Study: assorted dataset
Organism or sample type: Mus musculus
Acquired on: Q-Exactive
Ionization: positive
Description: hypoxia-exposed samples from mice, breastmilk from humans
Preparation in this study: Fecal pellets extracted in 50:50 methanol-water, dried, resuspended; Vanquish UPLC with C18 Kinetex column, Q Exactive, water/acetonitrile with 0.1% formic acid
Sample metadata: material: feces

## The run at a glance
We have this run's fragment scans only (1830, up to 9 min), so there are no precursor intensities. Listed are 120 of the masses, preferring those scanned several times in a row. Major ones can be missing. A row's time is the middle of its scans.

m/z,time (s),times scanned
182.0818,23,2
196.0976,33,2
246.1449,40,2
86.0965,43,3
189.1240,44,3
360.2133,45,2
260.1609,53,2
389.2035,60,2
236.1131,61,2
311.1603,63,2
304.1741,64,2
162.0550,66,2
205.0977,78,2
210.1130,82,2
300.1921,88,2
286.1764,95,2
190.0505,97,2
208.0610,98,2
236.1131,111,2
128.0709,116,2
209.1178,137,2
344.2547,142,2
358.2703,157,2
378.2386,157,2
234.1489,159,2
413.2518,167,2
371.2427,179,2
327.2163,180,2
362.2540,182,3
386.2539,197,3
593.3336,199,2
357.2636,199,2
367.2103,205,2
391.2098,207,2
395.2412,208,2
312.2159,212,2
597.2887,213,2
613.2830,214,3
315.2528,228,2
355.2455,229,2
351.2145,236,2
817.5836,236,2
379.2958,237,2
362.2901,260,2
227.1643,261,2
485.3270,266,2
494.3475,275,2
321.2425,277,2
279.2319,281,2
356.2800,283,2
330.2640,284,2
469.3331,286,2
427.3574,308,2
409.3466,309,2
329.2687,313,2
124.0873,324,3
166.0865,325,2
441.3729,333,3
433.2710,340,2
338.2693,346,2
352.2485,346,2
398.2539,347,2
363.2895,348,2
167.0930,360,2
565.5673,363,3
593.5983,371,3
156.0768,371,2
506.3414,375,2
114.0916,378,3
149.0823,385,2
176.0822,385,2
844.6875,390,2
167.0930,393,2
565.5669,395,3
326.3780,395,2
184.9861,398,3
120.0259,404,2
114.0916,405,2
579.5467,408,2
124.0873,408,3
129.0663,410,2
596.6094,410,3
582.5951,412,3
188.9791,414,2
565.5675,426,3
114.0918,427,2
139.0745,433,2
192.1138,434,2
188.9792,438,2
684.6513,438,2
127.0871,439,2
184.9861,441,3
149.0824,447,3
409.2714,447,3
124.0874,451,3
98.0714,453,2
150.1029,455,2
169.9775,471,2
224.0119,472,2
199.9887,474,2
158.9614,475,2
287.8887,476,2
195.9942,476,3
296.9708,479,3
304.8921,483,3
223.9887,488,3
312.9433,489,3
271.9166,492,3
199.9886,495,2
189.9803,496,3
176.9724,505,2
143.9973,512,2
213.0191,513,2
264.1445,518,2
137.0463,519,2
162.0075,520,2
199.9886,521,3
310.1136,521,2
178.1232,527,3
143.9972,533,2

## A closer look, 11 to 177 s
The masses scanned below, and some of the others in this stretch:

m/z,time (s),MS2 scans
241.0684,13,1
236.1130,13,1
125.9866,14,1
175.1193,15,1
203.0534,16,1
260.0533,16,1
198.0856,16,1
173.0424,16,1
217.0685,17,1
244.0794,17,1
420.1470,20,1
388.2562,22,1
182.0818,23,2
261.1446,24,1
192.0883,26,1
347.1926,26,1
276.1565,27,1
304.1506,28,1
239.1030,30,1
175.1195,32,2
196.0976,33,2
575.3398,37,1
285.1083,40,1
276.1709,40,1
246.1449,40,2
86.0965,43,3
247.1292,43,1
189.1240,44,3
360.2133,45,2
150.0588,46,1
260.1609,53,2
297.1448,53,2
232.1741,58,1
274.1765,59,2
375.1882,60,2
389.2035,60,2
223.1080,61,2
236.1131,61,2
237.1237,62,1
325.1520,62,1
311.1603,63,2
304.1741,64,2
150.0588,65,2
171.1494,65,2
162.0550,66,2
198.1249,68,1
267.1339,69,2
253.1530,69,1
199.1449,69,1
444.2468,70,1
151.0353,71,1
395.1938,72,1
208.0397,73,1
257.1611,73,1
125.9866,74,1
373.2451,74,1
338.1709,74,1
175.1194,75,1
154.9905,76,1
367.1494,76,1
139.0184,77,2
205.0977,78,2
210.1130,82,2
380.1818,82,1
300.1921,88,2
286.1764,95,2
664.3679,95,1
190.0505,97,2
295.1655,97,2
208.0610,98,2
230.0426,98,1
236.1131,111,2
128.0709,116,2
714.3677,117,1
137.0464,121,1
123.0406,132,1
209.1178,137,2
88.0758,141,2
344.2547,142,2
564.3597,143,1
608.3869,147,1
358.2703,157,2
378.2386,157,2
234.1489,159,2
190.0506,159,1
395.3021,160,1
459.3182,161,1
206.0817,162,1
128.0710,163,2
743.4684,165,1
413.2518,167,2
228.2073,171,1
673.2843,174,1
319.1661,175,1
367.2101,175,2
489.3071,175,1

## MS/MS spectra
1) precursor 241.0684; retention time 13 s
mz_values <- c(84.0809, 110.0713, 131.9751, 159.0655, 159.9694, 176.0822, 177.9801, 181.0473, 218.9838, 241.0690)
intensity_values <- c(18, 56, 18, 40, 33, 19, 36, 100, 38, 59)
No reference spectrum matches. Formula: undetermined. Neutral losses: C2H4O2 to 181.0473. Fragments with one fitting formula: 159.0655 C7H11O4+, 110.0713 C5H8N3+.

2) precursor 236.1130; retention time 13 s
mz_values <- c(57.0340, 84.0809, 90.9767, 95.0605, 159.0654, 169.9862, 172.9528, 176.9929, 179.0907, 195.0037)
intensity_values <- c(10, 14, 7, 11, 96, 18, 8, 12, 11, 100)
Ion formula C9H18NO6+; adduct and structure open. Some main peaks are unassigned, so the spectrum may be mixed.

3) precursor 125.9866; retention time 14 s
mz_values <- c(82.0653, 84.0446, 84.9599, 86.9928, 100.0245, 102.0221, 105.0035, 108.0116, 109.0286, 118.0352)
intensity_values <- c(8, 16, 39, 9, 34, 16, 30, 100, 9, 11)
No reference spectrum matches. Formula: undetermined.

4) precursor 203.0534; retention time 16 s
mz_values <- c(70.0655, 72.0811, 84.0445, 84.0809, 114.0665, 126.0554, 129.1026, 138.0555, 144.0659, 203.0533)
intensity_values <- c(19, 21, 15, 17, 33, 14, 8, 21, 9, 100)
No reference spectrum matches. Formula: undetermined. Fragments with one fitting formula: 138.0555 C7H8NO2+, 126.0554 C6H8NO2+, 84.0445 C4H6NO+.

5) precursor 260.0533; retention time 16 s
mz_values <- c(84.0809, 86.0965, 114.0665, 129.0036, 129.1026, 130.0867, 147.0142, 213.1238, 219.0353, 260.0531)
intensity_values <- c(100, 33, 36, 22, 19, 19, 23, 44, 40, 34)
Tentative composition C6H15NO8P+. This spectrum alone may not be enough to confirm it.

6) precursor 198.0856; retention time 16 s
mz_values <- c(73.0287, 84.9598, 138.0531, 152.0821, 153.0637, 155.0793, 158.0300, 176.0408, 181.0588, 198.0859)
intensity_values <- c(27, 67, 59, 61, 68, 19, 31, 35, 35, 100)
[M+Na]+ of C6H13N3O3, probably Citrulline, NC(=O)NCCCC(N)C(=O)O. Confidence 0.75.
Annotated peaks: m/z 73.0287 C3H5O2+ (C3H8N3NaO lost) | m/z 138.0531 C5H9NNaO2+ (CH4N2O lost) | m/z 153.0637 C5H10N2NaO2+ (CH3NO lost) | m/z 155.0793 C5H12N2NaO2+ (HNCO lost) | m/z 181.0588 C6H10N2NaO3+ (NH3 lost) | m/z 198.0859 C6H13N3NaO3+ precursor
Structure candidates for C6H13N3O3 [M+Na]+, most likely first: Citrulline, NC(=O)NCCCC(N)C(=O)O (0.75) | not listed (0.25)

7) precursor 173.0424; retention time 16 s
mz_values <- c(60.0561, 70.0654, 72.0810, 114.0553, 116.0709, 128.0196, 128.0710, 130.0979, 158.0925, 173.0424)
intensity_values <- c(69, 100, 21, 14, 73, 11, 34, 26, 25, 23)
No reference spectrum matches. Formula: undetermined.

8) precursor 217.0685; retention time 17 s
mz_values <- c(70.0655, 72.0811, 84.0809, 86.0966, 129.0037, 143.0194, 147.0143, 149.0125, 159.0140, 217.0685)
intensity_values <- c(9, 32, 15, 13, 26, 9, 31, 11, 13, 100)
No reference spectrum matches. Formula: undetermined. Fragments with one fitting formula: 70.0655 C4H8N+.

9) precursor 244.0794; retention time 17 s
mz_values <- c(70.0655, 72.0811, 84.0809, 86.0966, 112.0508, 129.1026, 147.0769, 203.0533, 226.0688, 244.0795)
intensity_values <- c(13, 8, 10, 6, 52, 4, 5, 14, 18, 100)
C8H15NNaO6+; most likely C8H15NO6 as [M+Na]+. No structure assigned. Confidence 0.96. Likely class: Organooxygen compounds.
Annotated peaks: m/z 70.0655 C4H8N+ (C4H7NaO6 lost) | m/z 72.0811 C4H10N+ (C4H5NaO6 lost) | m/z 84.0809 C5H10N+ (C3H5NaO6 lost) | m/z 86.0966 C5H12N+ (C3H3NaO6 lost) | m/z 203.0533 C6H12NaO6+ (C2H3N lost) | m/z 226.0688 C8H13NNaO5+ (H2O lost) | m/z 244.0795 C8H15NNaO6+ precursor
Structure candidates for C8H15NO6 [M+Na]+, most likely first: N-acetylglucosamine, CC(=O)NC1C(O)OC(CO)C(O)C1O (0.47) | N-Acetyl-D-Mannosamine, CC(=O)NC(C=O)C(O)C(O)C(O)CO (0.07) | CN(C=O)C1C(O)OC(CO)C(O)C1O (0.07) | not listed (0.39)

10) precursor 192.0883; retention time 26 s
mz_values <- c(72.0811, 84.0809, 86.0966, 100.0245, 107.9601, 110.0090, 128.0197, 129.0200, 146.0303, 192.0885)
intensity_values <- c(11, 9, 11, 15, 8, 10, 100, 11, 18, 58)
Tentative composition C8H10N5O+. This spectrum alone may not be enough to confirm it. Some main peaks are unassigned, so the spectrum may be mixed.

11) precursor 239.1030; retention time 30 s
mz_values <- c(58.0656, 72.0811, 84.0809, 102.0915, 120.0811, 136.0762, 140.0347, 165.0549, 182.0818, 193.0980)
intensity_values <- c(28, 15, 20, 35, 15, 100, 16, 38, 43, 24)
Likely Gly-Tyr, NCC(=O)NC(Cc1ccc(O)cc1)C(=O)O or a close isomer (C11H14N2O4, [M+H]+). Confidence 0.77. Likely class: Carboxylic acids and derivatives.
Annotated peaks: m/z 58.0656 C3H8N+ (C8H7NO4 lost) | m/z 72.0811 C4H10N+ (C7H5NO4 lost) | m/z 84.0809 C5H10N+ (C6H5NO4 lost) | m/z 102.0915 C5H12NO+ (C6H3NO3 lost) | m/z 120.0811 C8H10N+ (C3H5NO4 lost) | m/z 136.0762 C8H10NO+ (C3H5NO3 lost) | m/z 140.0347 C6H6NO3+ (C5H9NO lost) | m/z 165.0549 C9H9O3+ (C2H6N2O lost) | m/z 182.0818 C9H12NO3+ (C2H3NO lost) | m/z 193.0980 C10H13N2O2+ (CH2O2 lost)

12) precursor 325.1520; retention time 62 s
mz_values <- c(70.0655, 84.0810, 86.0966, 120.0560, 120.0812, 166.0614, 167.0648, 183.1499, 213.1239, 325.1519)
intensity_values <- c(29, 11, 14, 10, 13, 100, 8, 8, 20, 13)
Tentative composition C14H21N4O5+. Confidence 0.66. Likely class: Carboxylic acids and derivatives.
Annotated peaks: m/z 70.0655 C4H8N+ | m/z 84.0810 C5H10N+ | m/z 86.0966 C5H12N+ | m/z 120.0560 C6H6N3+ | m/z 120.0812 C8H10N+ | m/z 166.0614 C7H8N3O2+ (C7H13NO3 lost) | m/z 183.1499 C10H19N2O+ (C4H2N2O4 lost) | m/z 213.1239 C10H17N2O3+ (C4H4N2O2 lost) | m/z 325.1519 C14H21N4O5+ precursor

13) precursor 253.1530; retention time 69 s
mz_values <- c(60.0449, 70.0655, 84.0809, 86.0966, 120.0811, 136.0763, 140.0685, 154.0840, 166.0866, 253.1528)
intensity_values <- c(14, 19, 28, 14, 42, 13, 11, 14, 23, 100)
C11H22N2NaO3+; most likely C11H22N2O3 as [M+Na]+. No structure assigned. Confidence 0.80. Likely class: Carboxylic acids and derivatives.
Annotated peaks: m/z 60.0449 C2H6NO+ (C9H16NNaO2 lost) | m/z 70.0655 C4H8N+ (C7H14NNaO3 lost) | m/z 84.0809 C5H10N+ (C6H12NNaO3 lost) | m/z 86.0966 C5H12N+ (C6H10NNaO3 lost) | m/z 120.0811 C8H10N+ | m/z 136.0763 C8H10NO+ | m/z 140.0685 C5H11NNaO2+ (C6H11NO lost) | m/z 154.0840 C6H13NNaO2+ (C5H9NO lost) | m/z 166.0866 C9H12NO2+ | m/z 253.1528 C11H22N2NaO3+ precursor

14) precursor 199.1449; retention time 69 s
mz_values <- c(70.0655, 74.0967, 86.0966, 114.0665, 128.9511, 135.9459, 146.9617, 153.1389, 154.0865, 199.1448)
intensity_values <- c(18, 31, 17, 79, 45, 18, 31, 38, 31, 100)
C10H19N2O2+; most likely C10H18N2O2 as [M+H]+. No structure assigned.

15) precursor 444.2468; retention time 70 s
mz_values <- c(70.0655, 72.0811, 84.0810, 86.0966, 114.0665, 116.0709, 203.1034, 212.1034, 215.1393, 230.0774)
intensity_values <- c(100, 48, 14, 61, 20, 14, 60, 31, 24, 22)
Tentative composition C19H34N5O7+. Confidence 0.57.
Annotated peaks: m/z 70.0655 C4H8N+ | m/z 72.0811 C4H10N+ | m/z 84.0810 C5H10N+ | m/z 86.0966 C5H12N+ | m/z 114.0665 C4H8N3O+ | m/z 116.0709 C5H10NO2+ | m/z 203.1034 C8H15N2O4+ | m/z 212.1034 C9H14N3O3+ | m/z 215.1393 C10H19N2O3+ | m/z 230.0774 C8H12N3O5+

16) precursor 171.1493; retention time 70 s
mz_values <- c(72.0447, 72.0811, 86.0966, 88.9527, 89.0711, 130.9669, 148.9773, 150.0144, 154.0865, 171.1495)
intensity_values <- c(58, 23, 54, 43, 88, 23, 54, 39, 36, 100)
C9H19N2O+; most likely C9H18N2O as [M+H]+. No structure assigned.

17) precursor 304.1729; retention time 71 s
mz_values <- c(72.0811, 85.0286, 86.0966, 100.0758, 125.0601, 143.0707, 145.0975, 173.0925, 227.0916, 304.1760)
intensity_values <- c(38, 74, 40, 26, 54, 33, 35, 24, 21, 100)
A weak lead: CAR 7:1;O2, C14H25NO6, [M+H]+. Confidence 0.59.
Annotated peaks: m/z 72.0811 C4H10N+ | m/z 85.0286 C4H5O2+ | m/z 86.0966 C5H12N+ | m/z 100.0758 C5H10NO+ | m/z 125.0601 C7H9O2+ (C7H17NO4 lost) | m/z 143.0707 C7H11O3+ (C7H15NO3 lost) | m/z 227.0916 C11H15O5+ | m/z 304.1760 C14H26NO6+ precursor

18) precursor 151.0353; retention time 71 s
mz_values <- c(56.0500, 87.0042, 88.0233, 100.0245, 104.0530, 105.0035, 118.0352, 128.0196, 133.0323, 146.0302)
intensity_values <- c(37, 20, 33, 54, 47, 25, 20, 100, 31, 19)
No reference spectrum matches. Formula: undetermined.

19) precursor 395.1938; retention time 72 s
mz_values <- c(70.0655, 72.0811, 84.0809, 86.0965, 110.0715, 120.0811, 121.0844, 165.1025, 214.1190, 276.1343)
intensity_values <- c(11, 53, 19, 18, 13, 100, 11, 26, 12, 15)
Likely Phe-Gln-Thr, CC(O)C(NC(=O)C(CCC(N)=O)NC(=O)C(N)Cc1ccccc1)C(=O)O or a close isomer (C18H26N4O6, [M+H]+). Confidence 0.72. Likely class: Polypeptides.
Annotated peaks: m/z 70.0655 C4H8N+ | m/z 72.0811 C4H10N+ | m/z 84.0809 C5H10N+ | m/z 86.0965 C5H12N+ | m/z 110.0715 C5H8N3+ | m/z 120.0811 C8H10N+ | m/z 165.1025 C9H13N2O+ | m/z 214.1190 C9H16N3O3+ (C9H11NO3 lost) | m/z 276.1343 C14H18N3O3+ (C4H9NO3 lost)

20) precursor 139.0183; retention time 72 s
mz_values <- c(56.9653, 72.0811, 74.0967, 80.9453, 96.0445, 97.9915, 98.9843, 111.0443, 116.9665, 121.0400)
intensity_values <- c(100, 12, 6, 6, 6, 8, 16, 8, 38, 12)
Probably not a sample metabolite as such: calcium adduct ion, CaC4H7N2O+. Confidence 0.55.

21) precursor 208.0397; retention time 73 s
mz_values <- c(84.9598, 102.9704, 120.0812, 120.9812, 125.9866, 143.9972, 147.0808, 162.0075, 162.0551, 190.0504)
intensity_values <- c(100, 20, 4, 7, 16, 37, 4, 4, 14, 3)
Probably not a sample metabolite as such: calcium adduct ion, CaC7H10N3O2+. Confidence 0.80.

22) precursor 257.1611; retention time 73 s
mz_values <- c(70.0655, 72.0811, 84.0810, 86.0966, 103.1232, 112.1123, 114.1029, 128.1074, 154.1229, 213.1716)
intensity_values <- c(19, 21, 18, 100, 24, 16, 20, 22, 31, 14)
Tentative composition C11H21N4O3+. This spectrum alone may not be enough to confirm it. Confidence 0.56.
Annotated peaks: m/z 70.0655 C4H8N+ (C7H13N3O3 lost) | m/z 72.0811 C4H10N+ (C7H11N3O3 lost) | m/z 84.0810 C5H10N+ (C6H11N3O3 lost) | m/z 86.0966 C5H12N+ (C6H9N3O3 lost) | m/z 103.1232 C5H15N2+ (C6H6N2O3 lost) | m/z 112.1123 C7H14N+ (C4H7N3O3 lost) | m/z 114.1029 C5H12N3+ (C6H9NO3 lost) | m/z 128.1074 C7H14NO+ (C4H7N3O2 lost) | m/z 154.1229 C9H16NO+ (C2H5N3O2 lost) | m/z 213.1716 C10H21N4O+ (CO2 lost)

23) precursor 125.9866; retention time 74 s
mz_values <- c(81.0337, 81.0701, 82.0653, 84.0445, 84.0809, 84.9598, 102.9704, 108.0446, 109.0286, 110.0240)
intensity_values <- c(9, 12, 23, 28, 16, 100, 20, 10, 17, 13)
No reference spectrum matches. Formula: undetermined.

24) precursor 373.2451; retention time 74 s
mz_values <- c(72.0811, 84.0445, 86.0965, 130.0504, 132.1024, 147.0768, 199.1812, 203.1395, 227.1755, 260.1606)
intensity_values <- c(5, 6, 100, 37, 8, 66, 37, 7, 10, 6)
[M+H]+ of C17H32N4O5; a weak lead is Ile-Ile-Gln, CCC(C)C(N)C(=O)NC(C(=O)NC(CCC(N)=O)C(=O)O)C(C)CC or something close to it. Confidence 0.52. Likely class: Polypeptides.
Annotated peaks: m/z 72.0811 C4H10N+ | m/z 84.0445 C4H6NO+ | m/z 86.0965 C5H12N+ | m/z 130.0504 C5H8NO3+ | m/z 132.1024 C6H14NO2+ | m/z 147.0768 C5H11N2O3+ | m/z 199.1812 C11H23N2O+ (C6H10N2O4 lost) | m/z 203.1395 C9H19N2O3+ (C8H14N2O2 lost) | m/z 227.1755 C12H23N2O2+ (C5H10N2O3 lost) | m/z 260.1606 C11H22N3O4+ (C6H11NO lost)
Structure candidates for C17H32N4O5 [M+H]+, most likely first: Ile-Ile-Gln, CCC(C)C(N)C(=O)NC(C(=O)NC(CCC(N)=O)C(=O)O)C(C)CC (0.12) | Ile-Leu-Gln, CCC(C)C(N)C(=O)NC(CC(C)C)C(=O)NC(CCC(N)=O)C(=O)O (0.04) | Leu-Leu-Gln, CC(C)CC(N)C(=O)NC(CC(C)C)C(=O)NC(CCC(N)=O)C(=O)O (0.03) | not listed (0.81)

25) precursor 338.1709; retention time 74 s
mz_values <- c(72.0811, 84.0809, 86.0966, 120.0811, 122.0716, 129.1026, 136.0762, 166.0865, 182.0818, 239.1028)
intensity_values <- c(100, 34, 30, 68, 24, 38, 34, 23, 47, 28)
[M+H]+ of C16H23N3O5; a weak lead is Val-Gly-Tyr, CC(C)C(N)C(=O)NCC(=O)NC(Cc1ccc(O)cc1)C(=O)O or something close to it. Confidence 0.52.
Annotated peaks: m/z 72.0811 C4H10N+ | m/z 84.0809 C5H10N+ | m/z 86.0966 C5H12N+ | m/z 120.0811 C8H10N+ | m/z 122.0716 C6H8N3+ | m/z 129.1026 C6H13N2O+ | m/z 136.0762 C8H10NO+ | m/z 166.0865 C9H12NO2+ (C7H12N2O3 lost) | m/z 182.0818 C9H12NO3+ (C7H12N2O2 lost) | m/z 239.1028 C11H15N2O4+ (C5H9NO lost)
Structure candidates for C16H23N3O5 [M+H]+, most likely first: Val-Gly-Tyr, CC(C)C(N)C(=O)NCC(=O)NC(Cc1ccc(O)cc1)C(=O)O (0.34) | Gly-Val-Tyr, CC(C)C(NC(=O)CN)C(=O)NC(Cc1ccc(O)cc1)C(=O)O (0.08) | not listed (0.58)

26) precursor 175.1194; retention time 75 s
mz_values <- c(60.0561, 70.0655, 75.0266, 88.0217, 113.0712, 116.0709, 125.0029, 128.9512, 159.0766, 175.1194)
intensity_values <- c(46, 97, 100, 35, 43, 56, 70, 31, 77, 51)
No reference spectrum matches. Formula: undetermined. Fragments with one fitting formula: 116.0709 C5H10NO2+, 113.0712 C5H9N2O+, 70.0655 C4H8N+.

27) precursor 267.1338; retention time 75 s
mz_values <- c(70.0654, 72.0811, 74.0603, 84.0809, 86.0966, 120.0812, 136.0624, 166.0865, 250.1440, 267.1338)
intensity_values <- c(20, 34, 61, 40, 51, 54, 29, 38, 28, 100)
Likely H-Thr-Phe-OH, CC(O)C(N)C(=O)NC(Cc1ccccc1)C(=O)O or a close isomer (C13H18N2O4, [M+H]+). Confidence 0.74. Likely class: Carboxylic acids and derivatives.
Annotated peaks: m/z 70.0654 C4H8N+ (C9H11NO4 lost) | m/z 72.0811 C4H10N+ (C9H9NO4 lost) | m/z 74.0603 C3H8NO+ (C10H11NO3 lost) | m/z 84.0809 C5H10N+ (C8H9NO4 lost) | m/z 86.0966 C5H12N+ (C8H7NO4 lost) | m/z 120.0812 C8H10N+ (C5H9NO4 lost) | m/z 166.0865 C9H12NO2+ (C4H7NO2 lost) | m/z 267.1338 C13H19N2O4+ precursor
Structure candidates for C13H18N2O4 [M+H]+, most likely first: H-Thr-Phe-OH, CC(O)C(N)C(=O)NC(Cc1ccccc1)C(=O)O (0.45) | not listed (0.55)

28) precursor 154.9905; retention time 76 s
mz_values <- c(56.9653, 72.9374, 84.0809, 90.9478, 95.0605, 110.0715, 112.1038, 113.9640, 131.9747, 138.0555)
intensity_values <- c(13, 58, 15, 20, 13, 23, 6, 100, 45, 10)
Probably not a sample metabolite as such: iron adduct ion, FeC4H7N2O+. Confidence 0.95.

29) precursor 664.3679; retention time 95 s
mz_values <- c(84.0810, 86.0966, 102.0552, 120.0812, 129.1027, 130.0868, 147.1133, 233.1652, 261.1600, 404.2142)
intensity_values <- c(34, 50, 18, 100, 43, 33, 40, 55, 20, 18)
Tentative composition C31H50N7O9+. Confidence 0.65.
Annotated peaks: m/z 84.0810 C5H10N+ | m/z 86.0966 C5H12N+ | m/z 102.0552 C4H8NO2+ | m/z 120.0812 C8H10N+ | m/z 129.1027 C6H13N2O+ | m/z 130.0868 C6H12NO2+ | m/z 147.1133 C6H15N2O2+ | m/z 233.1652 C14H21N2O+ | m/z 261.1600 C15H21N2O2+ | m/z 404.2142 C16H30N5O7+

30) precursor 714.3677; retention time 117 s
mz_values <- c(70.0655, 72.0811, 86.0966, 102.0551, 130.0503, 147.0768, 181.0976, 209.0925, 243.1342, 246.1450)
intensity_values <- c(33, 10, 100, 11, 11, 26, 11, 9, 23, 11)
C31H52N7O12+; most likely C31H51N7O12 as [M+H]+. No structure assigned. Confidence 0.81. Likely class: Polypeptides.
Annotated peaks: m/z 70.0655 C4H8N+ | m/z 72.0811 C4H10N+ | m/z 86.0966 C5H12N+ | m/z 102.0551 C4H8NO2+ | m/z 130.0503 C5H8NO3+ | m/z 147.0768 C5H11N2O3+ | m/z 181.0976 C9H13N2O2+ | m/z 209.0925 C10H13N2O3+ | m/z 243.1342 C11H19N2O4+ | m/z 246.1450 C10H20N3O4+

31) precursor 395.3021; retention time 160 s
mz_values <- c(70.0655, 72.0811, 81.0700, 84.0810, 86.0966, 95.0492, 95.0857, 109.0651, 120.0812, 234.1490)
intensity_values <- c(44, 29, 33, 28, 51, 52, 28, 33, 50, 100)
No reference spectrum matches. Ranked ion formulas (unconfirmed): C21H39N4O3+, score 0.58. Top candidate: [M+H]+ of C21H38N4O3. If C21H39N4O3+: assigned ions: 234.1490 C14H20NO2+, 120.0812 C8H10N+, 109.0651 C7H9O+, 95.0857 C7H11+, 95.0492 C6H7O+, 86.0966 C5H12N+, 84.0810 C5H10N+, 81.0700 C6H9+, 72.0811 C4H10N+, 70.0655 C4H8N+.

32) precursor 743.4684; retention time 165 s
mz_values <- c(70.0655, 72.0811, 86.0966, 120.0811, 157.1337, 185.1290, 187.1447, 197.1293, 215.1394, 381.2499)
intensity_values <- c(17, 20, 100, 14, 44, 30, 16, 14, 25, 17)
C34H63N8O10+; most likely C34H62N8O10 as [M+H]+. No structure assigned. Confidence 0.87. Likely class: Carboxylic acids and derivatives.
Annotated peaks: m/z 70.0655 C4H8N+ | m/z 72.0811 C4H10N+ | m/z 86.0966 C5H12N+ | m/z 120.0811 C8H10N+ | m/z 157.1337 C8H17N2O+ | m/z 185.1290 C9H17N2O2+ | m/z 187.1447 C9H19N2O2+ | m/z 197.1293 C10H17N2O2+ | m/z 215.1394 C10H19N2O3+

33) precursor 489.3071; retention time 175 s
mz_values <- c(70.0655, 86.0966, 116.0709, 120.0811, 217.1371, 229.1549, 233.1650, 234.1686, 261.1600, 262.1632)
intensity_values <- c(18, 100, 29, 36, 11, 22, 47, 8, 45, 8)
C26H41N4O5+; most likely C26H40N4O5 as [M+H]+. No structure assigned. Confidence 0.96. Likely class: Polypeptides.
Annotated peaks: m/z 70.0655 C4H8N+ | m/z 86.0966 C5H12N+ | m/z 116.0709 C5H10NO2+ | m/z 120.0811 C8H10N+ | m/z 229.1549 C11H21N2O3+ | m/z 233.1650 C14H21N2O+ | m/z 261.1600 C15H21N2O2+
Structure candidates for C26H40N4O5 [M+H]+, most likely first: CCC(C)C(N)C(=O)NC(Cc1ccccc1)C(=O)NC(C(=O)N1CCCC1C(=O)O)C(C)CC (in silico) (0.09) | CCC(C)C(N)C(=O)NC(Cc1ccccc1)C(=O)NC(CC(C)C)C(=O)N1CCCC1C(=O)O (in silico) (0.03) | CCC(C)C(NC(=O)C(Cc1ccccc1)NC(=O)C(N)CC(C)C)C(=O)N1CCCC1C(=O)O (in silico) (0.03) | not listed (0.85)

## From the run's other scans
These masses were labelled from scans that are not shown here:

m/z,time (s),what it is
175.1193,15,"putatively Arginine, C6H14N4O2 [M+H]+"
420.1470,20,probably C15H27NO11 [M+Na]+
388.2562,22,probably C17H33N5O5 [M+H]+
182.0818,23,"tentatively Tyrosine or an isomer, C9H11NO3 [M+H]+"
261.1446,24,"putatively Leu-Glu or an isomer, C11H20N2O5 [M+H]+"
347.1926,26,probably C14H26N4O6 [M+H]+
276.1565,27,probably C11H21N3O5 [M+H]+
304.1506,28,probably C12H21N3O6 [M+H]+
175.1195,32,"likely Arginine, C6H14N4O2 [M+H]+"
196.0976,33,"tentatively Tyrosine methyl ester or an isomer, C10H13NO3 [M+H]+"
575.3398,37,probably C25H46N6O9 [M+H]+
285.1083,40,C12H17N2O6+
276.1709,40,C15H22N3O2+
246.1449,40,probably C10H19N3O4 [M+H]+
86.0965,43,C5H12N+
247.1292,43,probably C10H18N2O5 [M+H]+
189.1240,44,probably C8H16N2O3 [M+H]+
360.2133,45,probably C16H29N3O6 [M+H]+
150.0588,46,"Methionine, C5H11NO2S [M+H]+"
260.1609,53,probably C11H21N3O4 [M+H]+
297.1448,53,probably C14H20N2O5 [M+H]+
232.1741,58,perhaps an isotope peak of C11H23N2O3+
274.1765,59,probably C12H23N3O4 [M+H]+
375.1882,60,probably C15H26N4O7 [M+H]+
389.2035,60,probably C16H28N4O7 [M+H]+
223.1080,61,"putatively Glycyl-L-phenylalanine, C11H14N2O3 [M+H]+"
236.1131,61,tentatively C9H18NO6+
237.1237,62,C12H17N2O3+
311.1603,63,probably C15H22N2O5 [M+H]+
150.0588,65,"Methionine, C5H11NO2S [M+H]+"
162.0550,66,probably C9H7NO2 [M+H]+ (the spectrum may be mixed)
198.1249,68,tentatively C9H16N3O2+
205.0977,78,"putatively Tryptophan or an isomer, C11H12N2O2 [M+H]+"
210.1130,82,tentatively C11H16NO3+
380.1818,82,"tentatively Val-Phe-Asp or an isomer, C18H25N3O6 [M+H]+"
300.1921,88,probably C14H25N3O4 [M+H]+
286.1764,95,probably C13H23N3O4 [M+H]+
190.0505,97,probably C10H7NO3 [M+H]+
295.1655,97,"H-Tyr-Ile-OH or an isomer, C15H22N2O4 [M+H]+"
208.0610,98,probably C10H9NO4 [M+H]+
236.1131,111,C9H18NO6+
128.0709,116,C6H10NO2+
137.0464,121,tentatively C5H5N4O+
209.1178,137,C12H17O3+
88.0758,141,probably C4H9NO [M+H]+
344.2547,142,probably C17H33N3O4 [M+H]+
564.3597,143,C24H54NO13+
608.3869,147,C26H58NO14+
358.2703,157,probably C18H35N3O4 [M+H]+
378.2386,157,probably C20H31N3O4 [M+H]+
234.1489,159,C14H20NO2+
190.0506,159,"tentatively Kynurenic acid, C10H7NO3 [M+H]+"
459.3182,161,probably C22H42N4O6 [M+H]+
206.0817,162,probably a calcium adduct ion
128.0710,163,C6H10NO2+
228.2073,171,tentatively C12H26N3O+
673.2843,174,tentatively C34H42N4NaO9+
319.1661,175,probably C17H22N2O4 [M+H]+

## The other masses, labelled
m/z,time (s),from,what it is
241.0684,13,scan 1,unknown
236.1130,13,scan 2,probably C9H18NO6+ (the spectrum may be mixed)
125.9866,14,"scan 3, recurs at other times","unknown (perhaps background, or a peak's tail)"
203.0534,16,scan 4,unknown
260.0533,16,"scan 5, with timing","tentatively C6H15NO8P+, though it may just be [M+K]+ of the molecule that gives 244.0794 (C8H15NO6)"
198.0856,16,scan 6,"likely Citrulline, C6H13N3O3 [M+Na]+"
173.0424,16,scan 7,unknown
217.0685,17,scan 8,unknown
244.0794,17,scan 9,probably C8H15NO6 [M+Na]+
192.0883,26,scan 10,tentatively C8H10N5O+ (the spectrum may be mixed)
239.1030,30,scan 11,"likely Gly-Tyr or an isomer, C11H14N2O4 [M+H]+"
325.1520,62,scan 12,tentatively C14H21N4O5+
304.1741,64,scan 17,"tentatively CAR 7:1;O2, C14H25NO6 [M+H]+"
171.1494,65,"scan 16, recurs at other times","probably C9H18N2O [M+H]+ (perhaps background, or a peak's tail)"
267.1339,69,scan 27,"likely H-Thr-Phe-OH or an isomer, C13H18N2O4 [M+H]+"
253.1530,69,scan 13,probably C11H22N2O3 [M+Na]+
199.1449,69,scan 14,probably C10H18N2O2 [M+H]+
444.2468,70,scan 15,tentatively C19H34N5O7+
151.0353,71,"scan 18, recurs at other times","unknown (perhaps background, or a peak's tail)"
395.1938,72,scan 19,"likely Phe-Gln-Thr or an isomer, C18H26N4O6 [M+H]+"
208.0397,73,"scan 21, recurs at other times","probably a calcium adduct ion (perhaps background, or a peak's tail)"
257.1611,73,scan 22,tentatively C11H21N4O3+
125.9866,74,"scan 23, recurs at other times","unknown (perhaps background, or a peak's tail)"
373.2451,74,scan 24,"tentatively Ile-Ile-Gln or an isomer, C17H32N4O5 [M+H]+"
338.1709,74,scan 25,"tentatively Val-Gly-Tyr or an isomer, C16H23N3O5 [M+H]+"
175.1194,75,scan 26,unknown
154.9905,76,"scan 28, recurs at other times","probably an iron adduct ion (perhaps background, or a peak's tail)"
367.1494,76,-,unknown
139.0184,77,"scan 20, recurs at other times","probably a calcium adduct ion (perhaps background, or a peak's tail)"
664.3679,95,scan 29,tentatively C31H50N7O9+
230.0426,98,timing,probably [M+Na]+ of the molecule that gives 208.0610 (C10H9NO4)
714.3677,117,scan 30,probably C31H51N7O12 [M+H]+
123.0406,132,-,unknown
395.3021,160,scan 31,unknown
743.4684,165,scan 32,probably C34H62N8O10 [M+H]+
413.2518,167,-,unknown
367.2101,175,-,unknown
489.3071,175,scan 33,probably C26H40N4O5 [M+H]+

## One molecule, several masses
- At 98 s, 2 masses probably come from one molecule, C10H9NO4: 208.0610 [M+H]+ and 230.0426 [M+Na]+.